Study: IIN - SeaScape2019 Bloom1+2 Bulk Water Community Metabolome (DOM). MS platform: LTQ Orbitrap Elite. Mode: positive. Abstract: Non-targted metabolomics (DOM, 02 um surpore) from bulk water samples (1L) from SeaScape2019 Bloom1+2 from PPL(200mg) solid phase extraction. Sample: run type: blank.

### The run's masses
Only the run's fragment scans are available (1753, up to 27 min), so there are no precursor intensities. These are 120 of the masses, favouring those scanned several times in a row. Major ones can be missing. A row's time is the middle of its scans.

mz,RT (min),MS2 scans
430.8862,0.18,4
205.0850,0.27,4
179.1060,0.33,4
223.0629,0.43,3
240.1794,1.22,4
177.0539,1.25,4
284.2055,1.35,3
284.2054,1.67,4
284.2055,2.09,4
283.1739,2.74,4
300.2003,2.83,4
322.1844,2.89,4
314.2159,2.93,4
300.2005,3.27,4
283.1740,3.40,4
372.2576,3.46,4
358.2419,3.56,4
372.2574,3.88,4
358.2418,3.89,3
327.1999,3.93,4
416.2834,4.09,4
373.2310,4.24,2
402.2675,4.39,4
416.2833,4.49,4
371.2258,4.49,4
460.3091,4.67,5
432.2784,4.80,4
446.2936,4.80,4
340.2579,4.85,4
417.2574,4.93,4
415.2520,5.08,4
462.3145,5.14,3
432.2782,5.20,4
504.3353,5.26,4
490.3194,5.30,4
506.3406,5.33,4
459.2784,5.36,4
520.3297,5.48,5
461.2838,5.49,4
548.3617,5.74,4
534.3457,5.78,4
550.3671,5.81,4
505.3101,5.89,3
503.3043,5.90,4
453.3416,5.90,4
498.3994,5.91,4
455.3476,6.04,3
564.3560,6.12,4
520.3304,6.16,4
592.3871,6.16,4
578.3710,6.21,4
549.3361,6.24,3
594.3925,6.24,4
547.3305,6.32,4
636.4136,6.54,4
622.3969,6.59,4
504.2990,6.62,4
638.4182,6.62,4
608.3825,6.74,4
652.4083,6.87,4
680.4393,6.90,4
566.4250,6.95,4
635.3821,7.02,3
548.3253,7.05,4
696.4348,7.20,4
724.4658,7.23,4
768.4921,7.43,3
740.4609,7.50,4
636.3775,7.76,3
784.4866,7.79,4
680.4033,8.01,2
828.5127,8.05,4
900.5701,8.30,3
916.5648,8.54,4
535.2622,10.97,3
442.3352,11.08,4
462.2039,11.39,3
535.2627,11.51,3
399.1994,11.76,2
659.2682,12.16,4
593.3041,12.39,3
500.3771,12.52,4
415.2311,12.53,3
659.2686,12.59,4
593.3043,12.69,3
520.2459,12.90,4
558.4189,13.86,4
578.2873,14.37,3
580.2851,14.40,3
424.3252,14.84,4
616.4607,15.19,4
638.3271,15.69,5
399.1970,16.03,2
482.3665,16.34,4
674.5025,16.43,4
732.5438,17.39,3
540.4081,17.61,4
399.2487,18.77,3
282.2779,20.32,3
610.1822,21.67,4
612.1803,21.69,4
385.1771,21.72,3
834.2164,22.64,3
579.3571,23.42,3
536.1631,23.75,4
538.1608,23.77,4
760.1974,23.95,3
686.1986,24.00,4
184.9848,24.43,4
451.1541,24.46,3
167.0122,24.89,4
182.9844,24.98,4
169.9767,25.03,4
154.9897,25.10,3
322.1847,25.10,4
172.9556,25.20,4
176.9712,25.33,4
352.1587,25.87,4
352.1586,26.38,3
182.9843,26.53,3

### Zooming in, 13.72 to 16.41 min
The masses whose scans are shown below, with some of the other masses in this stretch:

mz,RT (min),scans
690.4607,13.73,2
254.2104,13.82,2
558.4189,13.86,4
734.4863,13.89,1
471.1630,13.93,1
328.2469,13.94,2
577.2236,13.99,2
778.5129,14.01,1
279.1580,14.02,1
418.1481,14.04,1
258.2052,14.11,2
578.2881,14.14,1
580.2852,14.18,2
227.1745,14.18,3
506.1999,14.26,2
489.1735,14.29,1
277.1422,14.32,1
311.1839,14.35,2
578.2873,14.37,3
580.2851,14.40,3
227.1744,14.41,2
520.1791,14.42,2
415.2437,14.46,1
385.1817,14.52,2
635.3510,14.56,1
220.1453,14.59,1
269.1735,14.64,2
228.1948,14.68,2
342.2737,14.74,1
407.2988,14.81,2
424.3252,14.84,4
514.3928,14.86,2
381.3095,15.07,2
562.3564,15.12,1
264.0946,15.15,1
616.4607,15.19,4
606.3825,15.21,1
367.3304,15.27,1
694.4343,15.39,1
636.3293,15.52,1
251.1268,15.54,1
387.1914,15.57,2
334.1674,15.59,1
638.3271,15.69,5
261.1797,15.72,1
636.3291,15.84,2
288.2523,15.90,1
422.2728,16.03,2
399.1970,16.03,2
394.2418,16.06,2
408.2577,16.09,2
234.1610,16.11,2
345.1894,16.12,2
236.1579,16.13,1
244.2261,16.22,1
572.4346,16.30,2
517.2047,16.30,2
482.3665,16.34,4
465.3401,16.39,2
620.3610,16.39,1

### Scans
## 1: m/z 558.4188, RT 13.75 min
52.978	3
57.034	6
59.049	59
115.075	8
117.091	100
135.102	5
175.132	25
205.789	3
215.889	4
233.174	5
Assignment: C27H56O10, seen as [M+NH4]+; assigned to PPG (9), CC(O)COC(C)COC(C)COC(C)COC(C)COC(C)COC(C)COC(C)COC(C)CO. Confidence 0.94. Likely class: Organooxygen compounds.
Fragment ions:
57.034: C3H5O+
59.049: C3H7O+
115.075: C6H11O2+
117.091: C6H13O2+
135.102: C6H15O3+
175.132: C9H19O3+
233.174: C12H25O4+
Candidates for C27H56O10 [M+NH4]+, with the chance of each:
94% PPG (9), CC(O)COC(C)COC(C)COC(C)COC(C)COC(C)COC(C)COC(C)COC(C)CO
6% none of these

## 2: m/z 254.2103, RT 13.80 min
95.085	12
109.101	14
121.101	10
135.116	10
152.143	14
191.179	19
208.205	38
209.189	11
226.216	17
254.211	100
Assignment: Ion formula C15H28NO2+; adduct and structure open. Confidence 0.99.
Fragment ions:
95.085: C7H11+
109.101: C8H13+
121.101: C9H13+
135.116: C10H15+
152.143: C10H18N+
191.179: C14H23+
208.205: C14H26N+
209.189: C14H25O+
226.216: C14H28NO+
254.211: C15H28NO2+ (precursor)

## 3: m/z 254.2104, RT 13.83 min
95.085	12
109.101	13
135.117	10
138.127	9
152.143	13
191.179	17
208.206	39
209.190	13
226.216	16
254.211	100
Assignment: Ion formula C15H28NO2+; adduct and structure open. Confidence 0.99.
Fragment ions:
95.085: C7H11+
109.101: C8H13+
135.117: C10H15+
138.127: C9H16N+
152.143: C10H18N+
191.179: C14H23+
208.206: C14H26N+
209.190: C14H25O+
226.216: C14H28NO+
254.211: C15H28NO2+ (precursor)

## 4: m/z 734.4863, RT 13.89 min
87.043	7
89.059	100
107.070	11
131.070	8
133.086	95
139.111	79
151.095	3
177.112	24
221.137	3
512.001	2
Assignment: Ion C34H72NO15+, likely [M+NH4]+ of C34H68O15; structure open. Confidence 0.93.
Fragment ions:
87.043: C4H7O2+
89.059: C4H9O2+
107.070: C4H11O3+
131.070: C6H11O3+
133.086: C6H13O3+
139.111: C9H15O+
177.112: C8H17O4+

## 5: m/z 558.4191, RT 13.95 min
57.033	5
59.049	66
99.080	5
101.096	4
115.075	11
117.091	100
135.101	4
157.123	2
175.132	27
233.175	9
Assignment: C27H56O10, seen as [M+NH4]+; assigned to PPG (9), CC(O)COC(C)COC(C)COC(C)COC(C)COC(C)COC(C)COC(C)COC(C)CO. Confidence 0.95.
Fragment ions:
57.033: C3H5O+
59.049: C3H7O+
99.080: C6H11O+
115.075: C6H11O2+
117.091: C6H13O2+
175.132: C9H19O3+
233.175: C12H25O4+
Candidates for C27H56O10 [M+NH4]+, with the chance of each:
95% PPG (9), CC(O)COC(C)COC(C)COC(C)COC(C)COC(C)COC(C)COC(C)COC(C)CO
5% none of these

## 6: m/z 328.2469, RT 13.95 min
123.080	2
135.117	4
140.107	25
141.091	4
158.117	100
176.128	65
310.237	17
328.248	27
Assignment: Level 3: C18H33NO4 | [M+H]+ | C1(O)CC(=O)OC(C)CCCCCCCC(=O)NC1CC(C)C or isomer.
Fragment ions:
123.080: C8H11O+
135.117: C10H15+
140.107: C8H14NO+
158.117: C8H16NO2+
176.128: C8H18NO3+
310.237: C18H32NO3+
328.248: C18H34NO4+ (precursor)

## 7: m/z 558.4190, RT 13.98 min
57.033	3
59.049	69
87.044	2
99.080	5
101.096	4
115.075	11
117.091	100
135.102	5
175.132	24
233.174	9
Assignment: C27H56O10, seen as [M+NH4]+; assigned to PPG (9), CC(O)COC(C)COC(C)COC(C)COC(C)COC(C)COC(C)COC(C)COC(C)CO. Confidence 0.94. Likely class: Organooxygen compounds.
Fragment ions:
59.049: C3H7O+
99.080: C6H11O+
101.096: C6H13O+
115.075: C6H11O2+
117.091: C6H13O2+
135.102: C6H15O3+
175.132: C9H19O3+
233.174: C12H25O4+
Candidates for C27H56O10 [M+NH4]+, with the chance of each:
94% PPG (9), CC(O)COC(C)COC(C)COC(C)COC(C)COC(C)COC(C)COC(C)COC(C)CO
6% none of these

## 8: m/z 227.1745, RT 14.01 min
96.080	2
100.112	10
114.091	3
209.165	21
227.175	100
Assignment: Ion C12H23N2O2+, likely [M+H]+ of C12H22N2O2; structure open. Confidence 0.93.
Fragment ions:
96.080: C6H10N+
100.112: C6H14N+
114.091: C6H12NO+
209.165: C12H21N2O+
227.175: C12H23N2O2+ (precursor)
Candidates for C12H22N2O2 [M+H]+, with the chance of each:
41% 1,8-diazacyclotetradeca-7,14-diene-7,14-diol, OC1=NCCCCCC(O)=NCCCCC1
11% 1,8-diazacyclotetradecane-2,7-dione, O=C1CCCCC(=O)NCCCCCCN1
6% 6-(3,4,5,6-tetrahydro-2H-azepin-7-ylamino)hexanoic acid, O=C(O)CCCCCNC1=NCCCCC1
42% none of these

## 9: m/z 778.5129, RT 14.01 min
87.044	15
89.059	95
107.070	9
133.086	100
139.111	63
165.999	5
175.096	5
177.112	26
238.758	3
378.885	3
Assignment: Fragments with one fitting formula: 139.111 C9H15O+, 133.086 C6H13O3+, 107.070 C4H11O3+, 89.059 C4H9O2+, 87.044 C4H7O2+. Possible markers: 133.086 (polyethylene glycol unit), 89.059 (polyethylene glycol unit).

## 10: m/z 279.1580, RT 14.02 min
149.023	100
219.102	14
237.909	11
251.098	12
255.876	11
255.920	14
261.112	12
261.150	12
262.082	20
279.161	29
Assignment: Ion C16H23O4+, likely [M+H]+ of C16H22O4; structure open. Confidence 0.84.
Fragment ions:
149.023: C8H5O3+
219.102: C13H15O3+
279.161: C16H23O4+ (precursor)
Candidates for C16H22O4 [M+H]+, with the chance of each:
26% Dibutyl phthalate, CCCCOC(=O)c1ccccc1C(=O)OCCCC
4% Diisobutyl phthalate, CC(C)COC(=O)c1ccccc1C(=O)OCC(C)C
70% none of these

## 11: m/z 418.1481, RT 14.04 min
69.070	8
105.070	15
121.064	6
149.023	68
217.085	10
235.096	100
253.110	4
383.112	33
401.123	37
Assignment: Ion C21H24NO8+, likely [M+NH4]+ of C21H20O8; structure open. Confidence 0.99.
Fragment ions:
69.070: C5H9+
105.070: C8H9+
121.064: C8H9O+
149.023: C8H5O3+
217.085: C13H13O3+
235.096: C13H15O4+
383.112: C21H19O7+
401.123: C21H21O8+
Candidates for C21H20O8 [M+NH4]+, with the chance of each:
17% CC(C)(COC(=O)c1ccc(C(=O)O)cc1)COC(=O)c1ccc(C(=O)O)cc1
7% CC(C)(COC(=O)c1ccccc1C(=O)O)COC(=O)c1ccccc1C(=O)O
7% CC(C)(COC(=O)c1cccc(C(=O)O)c1)COC(=O)c1cccc(C(=O)O)c1
4% 4-[5-(4-carboxybenzoyl)oxypentoxycarbonyl]benzoic acid, O=C(O)c1ccc(C(=O)OCCCCCOC(=O)c2ccc(C(=O)O)cc2)cc1
65% none of these

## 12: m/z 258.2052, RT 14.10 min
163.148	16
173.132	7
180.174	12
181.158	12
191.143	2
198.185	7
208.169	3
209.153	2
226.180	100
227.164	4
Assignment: Ion C14H28NO3+, likely [M+H]+ of C14H27NO3; structure open. Confidence 0.98.
Fragment ions:
163.148: C12H19+
173.132: C13H17+
180.174: C12H22N+
181.158: C12H21O+
198.185: C12H24NO+
226.180: C13H24NO2+
Candidates for C14H27NO3 [M+H]+, with the chance of each:
9% COC(=O)CCCCCCCCCCCC(N)=O (in silico)
3% 14-amino-14-oxotetradecanoic acid, NC(=O)CCCCCCCCCCCCC(=O)O (in silico)
88% none of these

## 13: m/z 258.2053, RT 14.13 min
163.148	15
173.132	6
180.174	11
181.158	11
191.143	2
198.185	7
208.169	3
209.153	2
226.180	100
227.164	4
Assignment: Ion C14H28NO3+, likely [M+H]+ of C14H27NO3; structure open. Confidence 0.98. Likely class: Fatty Acyls.
Fragment ions:
163.148: C12H19+
173.132: C13H17+
180.174: C12H22N+
181.158: C12H21O+
198.185: C12H24NO+
226.180: C13H24NO2+
227.164: C13H23O3+
Candidates for C14H27NO3 [M+H]+, with the chance of each:
9% COC(=O)CCCCCCCCCCCC(N)=O (in silico)
3% 14-amino-14-oxotetradecanoic acid, NC(=O)CCCCCCCCCCCCC(=O)O (in silico)
88% none of these

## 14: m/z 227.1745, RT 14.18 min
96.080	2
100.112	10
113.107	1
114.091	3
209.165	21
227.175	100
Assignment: Ion formula C12H23N2O2+; adduct and structure open. Confidence 0.99.
Fragment ions:
96.080: C6H10N+
100.112: C6H14N+
114.091: C6H12NO+
209.165: C12H21N2O+
227.175: C12H23N2O2+ (precursor)

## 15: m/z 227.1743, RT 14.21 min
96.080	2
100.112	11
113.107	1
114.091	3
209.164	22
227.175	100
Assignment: Ion C12H23N2O2+, likely [M+H]+ of C12H22N2O2; structure open. Confidence 0.93.
Fragment ions:
96.080: C6H10N+
100.112: C6H14N+
114.091: C6H12NO+
209.164: C12H21N2O+
227.175: C12H23N2O2+ (precursor)
Candidates for C12H22N2O2 [M+H]+, with the chance of each:
41% 1,8-diazacyclotetradeca-7,14-diene-7,14-diol, OC1=NCCCCCC(O)=NCCCCC1
11% 1,8-diazacyclotetradecane-2,7-dione, O=C1CCCCC(=O)NCCCCCCN1
6% 6-(3,4,5,6-tetrahydro-2H-azepin-7-ylamino)hexanoic acid, O=C(O)CCCCCNC1=NCCCCC1
42% none of these

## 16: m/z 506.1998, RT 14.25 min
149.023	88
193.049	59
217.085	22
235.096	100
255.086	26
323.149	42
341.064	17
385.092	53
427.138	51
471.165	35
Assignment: Ion C25H32NO10+, likely [M+NH4]+ of C25H28O10; structure open. Confidence 0.96.
Fragment ions:
149.023: C8H5O3+
193.049: C10H9O4+
217.085: C13H13O3+
235.096: C13H15O4+
255.086: C12H15O6+
323.149: C17H23O6+
427.138: C23H23O8+
471.165: C25H27O9+

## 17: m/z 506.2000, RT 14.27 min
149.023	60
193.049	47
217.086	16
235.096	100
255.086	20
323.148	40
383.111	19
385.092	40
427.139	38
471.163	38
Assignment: Ion C25H32NO10+, likely [M+NH4]+ of C25H28O10; structure open. Confidence 0.97.
Fragment ions:
149.023: C8H5O3+
193.049: C10H9O4+
217.086: C13H13O3+
235.096: C13H15O4+
255.086: C12H15O6+
323.148: C17H23O6+
427.139: C23H23O8+
471.163: C25H27O9+

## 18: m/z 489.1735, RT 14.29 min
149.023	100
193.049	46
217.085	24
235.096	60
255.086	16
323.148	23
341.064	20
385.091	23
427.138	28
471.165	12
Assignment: Comes out with scan 16, and the two masses fit one molecule, C25H28O10, as [M+NH4]+ there and [M+H]+ here. That would make the ion C25H29O10+.
Fragment ions:
149.023: C8H5O3+
193.049: C10H9O4+
217.085: C13H13O3+
235.096: C13H15O4+
255.086: C12H15O6+
323.148: C17H23O6+
341.064: C18H13O7+
385.091: C20H17O8+
427.138: C23H23O8+
471.165: C25H27O9+

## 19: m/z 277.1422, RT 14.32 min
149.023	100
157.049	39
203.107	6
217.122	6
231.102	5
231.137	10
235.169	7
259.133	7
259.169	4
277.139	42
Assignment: Ion formula C16H21O4+; adduct and structure open. Confidence 0.99.
Fragment ions:
149.023: C8H5O3+
157.049: C7H9O4+
217.122: C14H17O2+
231.102: C14H15O3+
231.137: C15H19O2+
259.133: C16H19O3+
277.139: C16H21O4+ (precursor)

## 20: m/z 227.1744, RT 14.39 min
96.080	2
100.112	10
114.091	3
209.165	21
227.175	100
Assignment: Ion C12H23N2O2+, likely [M+H]+ of C12H22N2O2; structure open. Confidence 0.93.
Fragment ions:
96.080: C6H10N+
100.112: C6H14N+
114.091: C6H12NO+
209.165: C12H21N2O+
227.175: C12H23N2O2+ (precursor)
Candidates for C12H22N2O2 [M+H]+, with the chance of each:
41% 1,8-diazacyclotetradeca-7,14-diene-7,14-diol, OC1=NCCCCCC(O)=NCCCCC1
11% 1,8-diazacyclotetradecane-2,7-dione, O=C1CCCCC(=O)NCCCCCCN1
6% 6-(3,4,5,6-tetrahydro-2H-azepin-7-ylamino)hexanoic acid, O=C(O)CCCCCNC1=NCCCCC1
42% none of these

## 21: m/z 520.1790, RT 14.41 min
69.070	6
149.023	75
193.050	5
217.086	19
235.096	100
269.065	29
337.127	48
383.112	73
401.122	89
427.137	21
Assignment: Ion C25H30NO11+, likely [M+NH4]+ of C25H26O11; structure open. Confidence 0.99.
Fragment ions:
69.070: C5H9+
149.023: C8H5O3+
193.050: C10H9O4+
217.086: C13H13O3+
235.096: C13H15O4+
269.065: C12H13O7+
337.127: C17H21O7+
383.112: C21H19O7+
401.122: C21H21O8+
427.137: C23H23O8+

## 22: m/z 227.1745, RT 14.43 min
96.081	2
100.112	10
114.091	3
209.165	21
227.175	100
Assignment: Ion C12H23N2O2+, likely [M+H]+ of C12H22N2O2; structure open. Confidence 0.93.
Fragment ions:
96.081: C6H10N+
100.112: C6H14N+
114.091: C6H12NO+
209.165: C12H21N2O+
227.175: C12H23N2O2+ (precursor)
Candidates for C12H22N2O2 [M+H]+, with the chance of each:
41% 1,8-diazacyclotetradeca-7,14-diene-7,14-diol, OC1=NCCCCCC(O)=NCCCCC1
11% 1,8-diazacyclotetradecane-2,7-dione, O=C1CCCCC(=O)NCCCCCCN1
6% 6-(3,4,5,6-tetrahydro-2H-azepin-7-ylamino)hexanoic acid, O=C(O)CCCCCNC1=NCCCCC1
42% none of these

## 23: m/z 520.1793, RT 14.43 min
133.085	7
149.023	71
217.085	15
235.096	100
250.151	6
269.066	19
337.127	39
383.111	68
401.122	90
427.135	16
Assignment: Ion C25H30NO11+, likely [M+NH4]+ of C25H26O11; structure open. Confidence 0.97.
Fragment ions:
133.085: C6H13O3+
149.023: C8H5O3+
217.085: C13H13O3+
235.096: C13H15O4+
269.066: C12H13O7+
337.127: C17H21O7+
383.111: C21H19O7+
401.122: C21H21O8+

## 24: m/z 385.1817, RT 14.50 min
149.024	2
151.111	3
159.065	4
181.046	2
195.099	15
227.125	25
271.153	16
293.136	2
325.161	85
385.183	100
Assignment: Ion C17H30NaO8+, likely [M+Na]+ of C17H30O8; structure open. Confidence 0.99.
Fragment ions:
159.065: C7H11O4+
195.099: C9H16NaO3+
227.125: C10H20NaO4+
271.153: C14H23O5+
325.161: C15H26NaO6+
385.183: C17H30NaO8+ (precursor)

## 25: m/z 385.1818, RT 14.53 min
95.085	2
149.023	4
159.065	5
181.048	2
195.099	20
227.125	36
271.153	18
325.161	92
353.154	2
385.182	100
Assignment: Ion C17H30NaO8+, likely [M+Na]+ of C17H30O8; structure open. Confidence 0.99.
Fragment ions:
149.023: C8H5O3+
159.065: C7H11O4+
195.099: C9H16NaO3+
227.125: C10H20NaO4+
271.153: C14H23O5+
325.161: C15H26NaO6+
385.182: C17H30NaO8+ (precursor)

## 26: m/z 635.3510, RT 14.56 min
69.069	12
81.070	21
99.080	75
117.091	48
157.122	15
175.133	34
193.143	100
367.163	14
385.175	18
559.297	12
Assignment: Ion C33H51N2O10+, likely [M+H]+ of C33H50N2O10; structure open. Confidence 0.92. Likely class: Benzene and substituted derivatives.
Fragment ions:
69.069: C5H9+
81.070: C6H9+
99.080: C6H11O+
117.091: C6H13O2+
157.122: C9H17O2+
175.133: C9H19O3+
193.143: C9H21O4+
385.175: C21H25N2O5+

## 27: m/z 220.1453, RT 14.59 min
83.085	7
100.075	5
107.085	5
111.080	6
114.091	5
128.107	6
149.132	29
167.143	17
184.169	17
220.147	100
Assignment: Best ion formula, uncertain: C11H23ClNO+. Confidence 0.78.
Fragment ions:
83.085: C6H11+
100.075: C5H10NO+
107.085: C8H11+
111.080: C7H11O+
114.091: C6H12NO+
128.107: C7H14NO+
184.169: C11H22NO+
220.147: C11H23ClNO+ (precursor)

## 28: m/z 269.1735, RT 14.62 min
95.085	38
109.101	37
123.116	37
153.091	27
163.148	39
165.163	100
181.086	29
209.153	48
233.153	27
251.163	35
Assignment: Ion formula C15H25O4+; adduct and structure open. Confidence 0.99.
Fragment ions:
95.085: C7H11+
109.101: C8H13+
123.116: C9H15+
153.091: C9H13O2+
163.148: C12H19+
165.163: C12H21+
181.086: C10H13O3+
209.153: C13H21O2+
233.153: C15H21O2+
251.163: C15H23O3+

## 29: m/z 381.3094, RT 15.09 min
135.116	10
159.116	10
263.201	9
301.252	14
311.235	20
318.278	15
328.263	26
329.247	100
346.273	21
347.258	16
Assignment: Best ion formula, uncertain: C22H41N2O3+. This spectrum alone may not be enough to confirm it.

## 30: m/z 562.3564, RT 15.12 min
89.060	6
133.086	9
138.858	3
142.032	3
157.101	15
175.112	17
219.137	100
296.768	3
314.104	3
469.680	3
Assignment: Best ion formula, uncertain: C28H52NO10+. Confidence 0.77.
Fragment ions:
89.060: C4H9O2+
133.086: C6H13O3+
157.101: C12H13+
175.112: C12H15O+
219.137: C14H19O2+

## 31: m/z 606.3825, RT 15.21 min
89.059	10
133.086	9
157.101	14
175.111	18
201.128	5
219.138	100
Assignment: Formula candidates: C30H56NO11+ 0.74. If C30H56NO11+: assigned product ions: 219.138 C14H19O2+, 201.128 C14H17O+, 175.111 C12H15O+, 157.101 C12H13+, 133.086 C6H13O3+, 89.059 C4H9O2+.

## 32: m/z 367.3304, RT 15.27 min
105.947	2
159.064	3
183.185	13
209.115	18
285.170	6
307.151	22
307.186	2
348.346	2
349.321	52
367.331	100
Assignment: Best ion formula, uncertain: C22H43N2O2+. Confidence 0.85.
Fragment ions:
183.185: C11H23N2+
349.321: C22H41N2O+
367.331: C22H43N2O2+ (precursor)

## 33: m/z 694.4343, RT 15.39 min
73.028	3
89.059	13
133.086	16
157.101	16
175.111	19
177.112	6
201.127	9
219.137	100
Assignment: Best ion formula, uncertain: C34H64NO13+. Confidence 0.82.
Fragment ions:
89.059: C4H9O2+
133.086: C6H13O3+
157.101: C12H13+
175.111: C12H15O+
177.112: C8H17O4+
201.127: C14H17O+
219.137: C14H19O2+

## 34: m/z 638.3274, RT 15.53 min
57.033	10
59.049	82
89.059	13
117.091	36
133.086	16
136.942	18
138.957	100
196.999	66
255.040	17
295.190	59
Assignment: Formula candidates: C29H53NO12P+ 0.69. The first would be C29H52NO12P as [M+H]+. If C29H53NO12P+: fragments: 295.190 C17H27O4+, 255.040 C11H12O5P+, 196.999 C8H6O4P+, 133.086 C6H13O3+, 117.091 C6H13O2+, 89.059 C4H9O2+, 59.049 C3H7O+, 57.033 C3H5O+.

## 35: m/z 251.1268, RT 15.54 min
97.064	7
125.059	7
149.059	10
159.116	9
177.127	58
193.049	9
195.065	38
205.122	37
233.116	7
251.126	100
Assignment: Ion C14H19O4+, likely [M+H]+ of C14H18O4; structure open. Confidence 0.91.
Fragment ions:
97.064: C6H9O+
125.059: C7H9O2+
149.059: C9H9O2+
159.116: C12H15+
177.127: C12H17O+
193.049: C10H9O4+
195.065: C10H11O4+
205.122: C13H17O2+
233.116: C14H17O3+
251.126: C14H19O4+ (precursor)

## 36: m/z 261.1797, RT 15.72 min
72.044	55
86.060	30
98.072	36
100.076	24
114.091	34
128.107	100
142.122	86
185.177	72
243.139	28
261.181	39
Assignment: Ion C12H25N2O4+, likely [M+H]+ of C12H24N2O4; structure open. Confidence 0.82.
Fragment ions:
72.044: C3H6NO+
86.060: C4H8NO+
100.076: C5H10NO+
114.091: C6H12NO+
128.107: C7H14NO+
142.122: C8H16NO+
261.181: C12H25N2O4+ (precursor)

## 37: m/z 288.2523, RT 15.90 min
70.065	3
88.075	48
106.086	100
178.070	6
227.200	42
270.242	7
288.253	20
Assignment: Putatively Lauryl diethanolamide (C16H33NO3, [M+H]+): CCCCCCCCCCCC(=O)N(CCO)CCO Chain, branch and double-bond positions are not determined.
Fragment ions:
70.065: C4H8N+
88.075: C4H10NO+
106.086: C4H12NO2+
227.200: C14H27O2+
270.242: C16H32NO2+
288.253: C16H34NO3+ (precursor)

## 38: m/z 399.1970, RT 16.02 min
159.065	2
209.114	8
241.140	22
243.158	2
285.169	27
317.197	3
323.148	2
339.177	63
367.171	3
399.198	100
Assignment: Ion C18H32NaO8+, likely [M+Na]+ of C18H32O8; structure open. Confidence 1.00.
Fragment ions:
209.114: C10H18NaO3+
241.140: C11H22NaO4+
285.169: C15H25O5+
339.177: C16H28NaO6+
367.171: C17H28NaO7+
399.198: C18H32NaO8+ (precursor)
Candidates for C18H32O8 [M+Na]+, with the chance of each:
9% COC(CCCCCCCC(=O)OC(COC(C)=O)COC(C)=O)OC (in silico)
6% COC(CCCCCCCC(=O)OCC(COC(C)=O)OC(C)=O)OC (in silico)
85% none of these

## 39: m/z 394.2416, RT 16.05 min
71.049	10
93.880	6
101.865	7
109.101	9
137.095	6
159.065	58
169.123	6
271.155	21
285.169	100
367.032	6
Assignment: Appears at about the same time as scan 38, and together they fit one molecule, C18H32O8, as [M+Na]+ there and [M+NH4]+ here. So this ion is probably C18H36NO8+.
Fragment ions:
71.049: C4H7O+
109.101: C8H13+
137.095: C9H13O+
159.065: C7H11O4+
285.169: C15H25O5+

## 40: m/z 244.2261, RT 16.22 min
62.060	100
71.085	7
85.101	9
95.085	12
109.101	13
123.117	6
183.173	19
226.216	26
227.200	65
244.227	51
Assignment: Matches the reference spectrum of N-lauroylethanolamine. Formula C14H29NO2, ion [M+H]+, structure C(CCCCCCC)CCCC(=O)NCCO. Shorthand NAE 12:0. Branching and double-bond position are not determined by this spectrum.
Fragment ions:
62.060: C2H8NO+
71.085: C5H11+
85.101: C6H13+
95.085: C7H11+
109.101: C8H13+
123.117: C9H15+
183.173: C12H23O+
226.216: C14H28NO+
227.200: C14H27O2+
244.227: C14H30NO2+ (precursor)

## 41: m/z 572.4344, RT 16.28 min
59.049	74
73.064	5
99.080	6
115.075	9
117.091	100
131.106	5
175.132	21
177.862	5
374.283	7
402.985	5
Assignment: Ion C28H62NO10+, likely [M+NH4]+ of C28H58O10; structure open. Confidence 0.92.
Fragment ions:
59.049: C3H7O+
73.064: C4H9O+
99.080: C6H11O+
115.075: C6H11O2+
117.091: C6H13O2+
131.106: C7H15O2+
175.132: C9H19O3+
Candidates for C28H58O10 [M+NH4]+, with the chance of each:
30% COC(C)COC(C)COC(C)COC(C)COC(C)COC(C)COC(C)COC(C)COC(C)CO
27% COCC(C)OCC(C)OCC(C)OCC(C)OCC(C)OCC(C)OCC(C)OCC(C)OCC(C)O
43% none of these

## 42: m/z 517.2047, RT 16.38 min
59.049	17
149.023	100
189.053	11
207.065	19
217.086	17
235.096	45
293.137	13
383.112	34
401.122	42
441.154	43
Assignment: Ion C27H33O10+, likely [M+H]+ of C27H32O10; structure open. Confidence 0.71.
Fragment ions:
59.049: C3H7O+
149.023: C8H5O3+
189.053: C11H9O3+
207.065: C11H11O4+
217.086: C13H13O3+
235.096: C13H15O4+
293.137: C16H21O5+
383.112: C21H19O7+
401.122: C21H21O8+
441.154: C24H25O8+

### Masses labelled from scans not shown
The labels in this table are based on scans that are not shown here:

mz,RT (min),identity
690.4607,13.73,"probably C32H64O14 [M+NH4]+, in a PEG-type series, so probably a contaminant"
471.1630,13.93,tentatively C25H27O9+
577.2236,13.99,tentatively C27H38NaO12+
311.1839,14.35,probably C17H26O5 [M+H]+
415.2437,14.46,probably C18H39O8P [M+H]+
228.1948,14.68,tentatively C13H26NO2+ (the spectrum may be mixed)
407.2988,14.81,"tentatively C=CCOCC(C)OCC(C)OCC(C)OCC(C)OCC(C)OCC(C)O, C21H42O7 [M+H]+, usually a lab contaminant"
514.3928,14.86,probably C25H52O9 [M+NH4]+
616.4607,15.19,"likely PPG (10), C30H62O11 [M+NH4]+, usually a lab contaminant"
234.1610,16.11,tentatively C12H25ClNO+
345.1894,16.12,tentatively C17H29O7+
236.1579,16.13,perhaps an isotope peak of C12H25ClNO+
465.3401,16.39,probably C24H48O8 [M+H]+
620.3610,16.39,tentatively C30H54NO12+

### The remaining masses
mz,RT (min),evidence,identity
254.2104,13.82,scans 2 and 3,C15H28NO2+
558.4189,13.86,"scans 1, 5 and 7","PPG (9), C27H56O10 [M+NH4]+, usually a lab contaminant"
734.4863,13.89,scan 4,"probably C34H68O15 [M+NH4]+, in a PEG-type series, so probably a contaminant"
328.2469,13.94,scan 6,"tentatively CC(C)CC1NC(=O)CCCCCCCC(C)OC(=O)CC1O or an isomer, C18H33NO4 [M+H]+"
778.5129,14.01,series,"likely an ethoxylated polymer, in a series 44.026 Da apart in neutral mass"
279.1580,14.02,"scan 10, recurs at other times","probably C16H22O4 [M+H]+ (perhaps background, or a peak's tail)"
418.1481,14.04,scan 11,probably C21H20O8 [M+NH4]+
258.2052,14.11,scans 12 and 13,probably C14H27NO3 [M+H]+
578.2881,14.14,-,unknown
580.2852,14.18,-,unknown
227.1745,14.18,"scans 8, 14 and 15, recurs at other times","probably C12H22N2O2 [M+H]+ (perhaps background, or a peak's tail)"
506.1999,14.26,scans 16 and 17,probably C25H28O10 [M+NH4]+
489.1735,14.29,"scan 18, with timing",probably [M+H]+ of the molecule that gives 506.1999 (C25H28O10)
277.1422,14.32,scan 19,C16H21O4+
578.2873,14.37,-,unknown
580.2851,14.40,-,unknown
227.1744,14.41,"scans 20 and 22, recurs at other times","probably C12H22N2O2 [M+H]+ (perhaps background, or a peak's tail)"
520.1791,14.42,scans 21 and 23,probably C25H26O11 [M+NH4]+
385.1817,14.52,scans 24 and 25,probably C17H30O8 [M+Na]+
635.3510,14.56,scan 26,probably C33H50N2O10 [M+H]+
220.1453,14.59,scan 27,tentatively C11H23ClNO+
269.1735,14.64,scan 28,C15H25O4+
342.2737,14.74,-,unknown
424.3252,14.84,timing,"probably [M+NH4]+ of the molecule that gives 407.2988 (tentatively C=CCOCC(C)OCC(C)OCC(C)OCC(C)OCC(C)OCC(C)O), usually a lab contaminant"
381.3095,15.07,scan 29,tentatively C22H41N2O3+
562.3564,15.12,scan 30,tentatively C28H52NO10+
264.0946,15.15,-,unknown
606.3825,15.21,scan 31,unknown
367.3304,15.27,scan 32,tentatively C22H43N2O2+
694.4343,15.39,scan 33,tentatively C34H64NO13+
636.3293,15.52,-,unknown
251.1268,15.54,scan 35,probably C14H18O4 [M+H]+
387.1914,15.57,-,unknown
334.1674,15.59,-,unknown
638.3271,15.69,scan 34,unknown
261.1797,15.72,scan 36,probably C12H24N2O4 [M+H]+
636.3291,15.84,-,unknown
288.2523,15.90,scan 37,"putatively Lauryl diethanolamide or an isomer, C16H33NO3 [M+H]+, usually a lab contaminant"
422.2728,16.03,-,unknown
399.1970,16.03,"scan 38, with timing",probably [M+Na]+ of the molecule that gives 394.2418 (C18H32O8)
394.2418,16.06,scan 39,probably C18H32O8 [M+NH4]+
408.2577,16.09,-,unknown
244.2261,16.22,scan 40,"putatively N-lauroylethanolamine or an isomer, C14H29NO2 [M+H]+"
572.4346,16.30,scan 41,probably C28H58O10 [M+NH4]+
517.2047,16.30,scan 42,probably C27H32O10 [M+H]+
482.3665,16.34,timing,probably [M+NH4]+ of the molecule that gives 465.3401 (C24H48O8)

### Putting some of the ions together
- At 14.26 min, 2 masses probably come from one molecule, C25H28O10: 506.1999 [M+NH4]+ and 489.1735 [M+H]+.
- At 14.81 min, 2 masses probably come from one molecule, tentatively C=CCOCC(C)OCC(C)OCC(C)OCC(C)OCC(C)OCC(C)O (C21H42O7), usually a lab contaminant: 407.2988 [M+H]+ and 424.3252 [M+NH4]+.
- At 16.06 min, 2 masses probably come from one molecule, C18H32O8: 394.2418 [M+NH4]+ and 399.1970 [M+Na]+.
- At 16.39 min, 2 masses probably come from one molecule, C24H48O8: 465.3401 [M+H]+ and 482.3665 [M+NH4]+.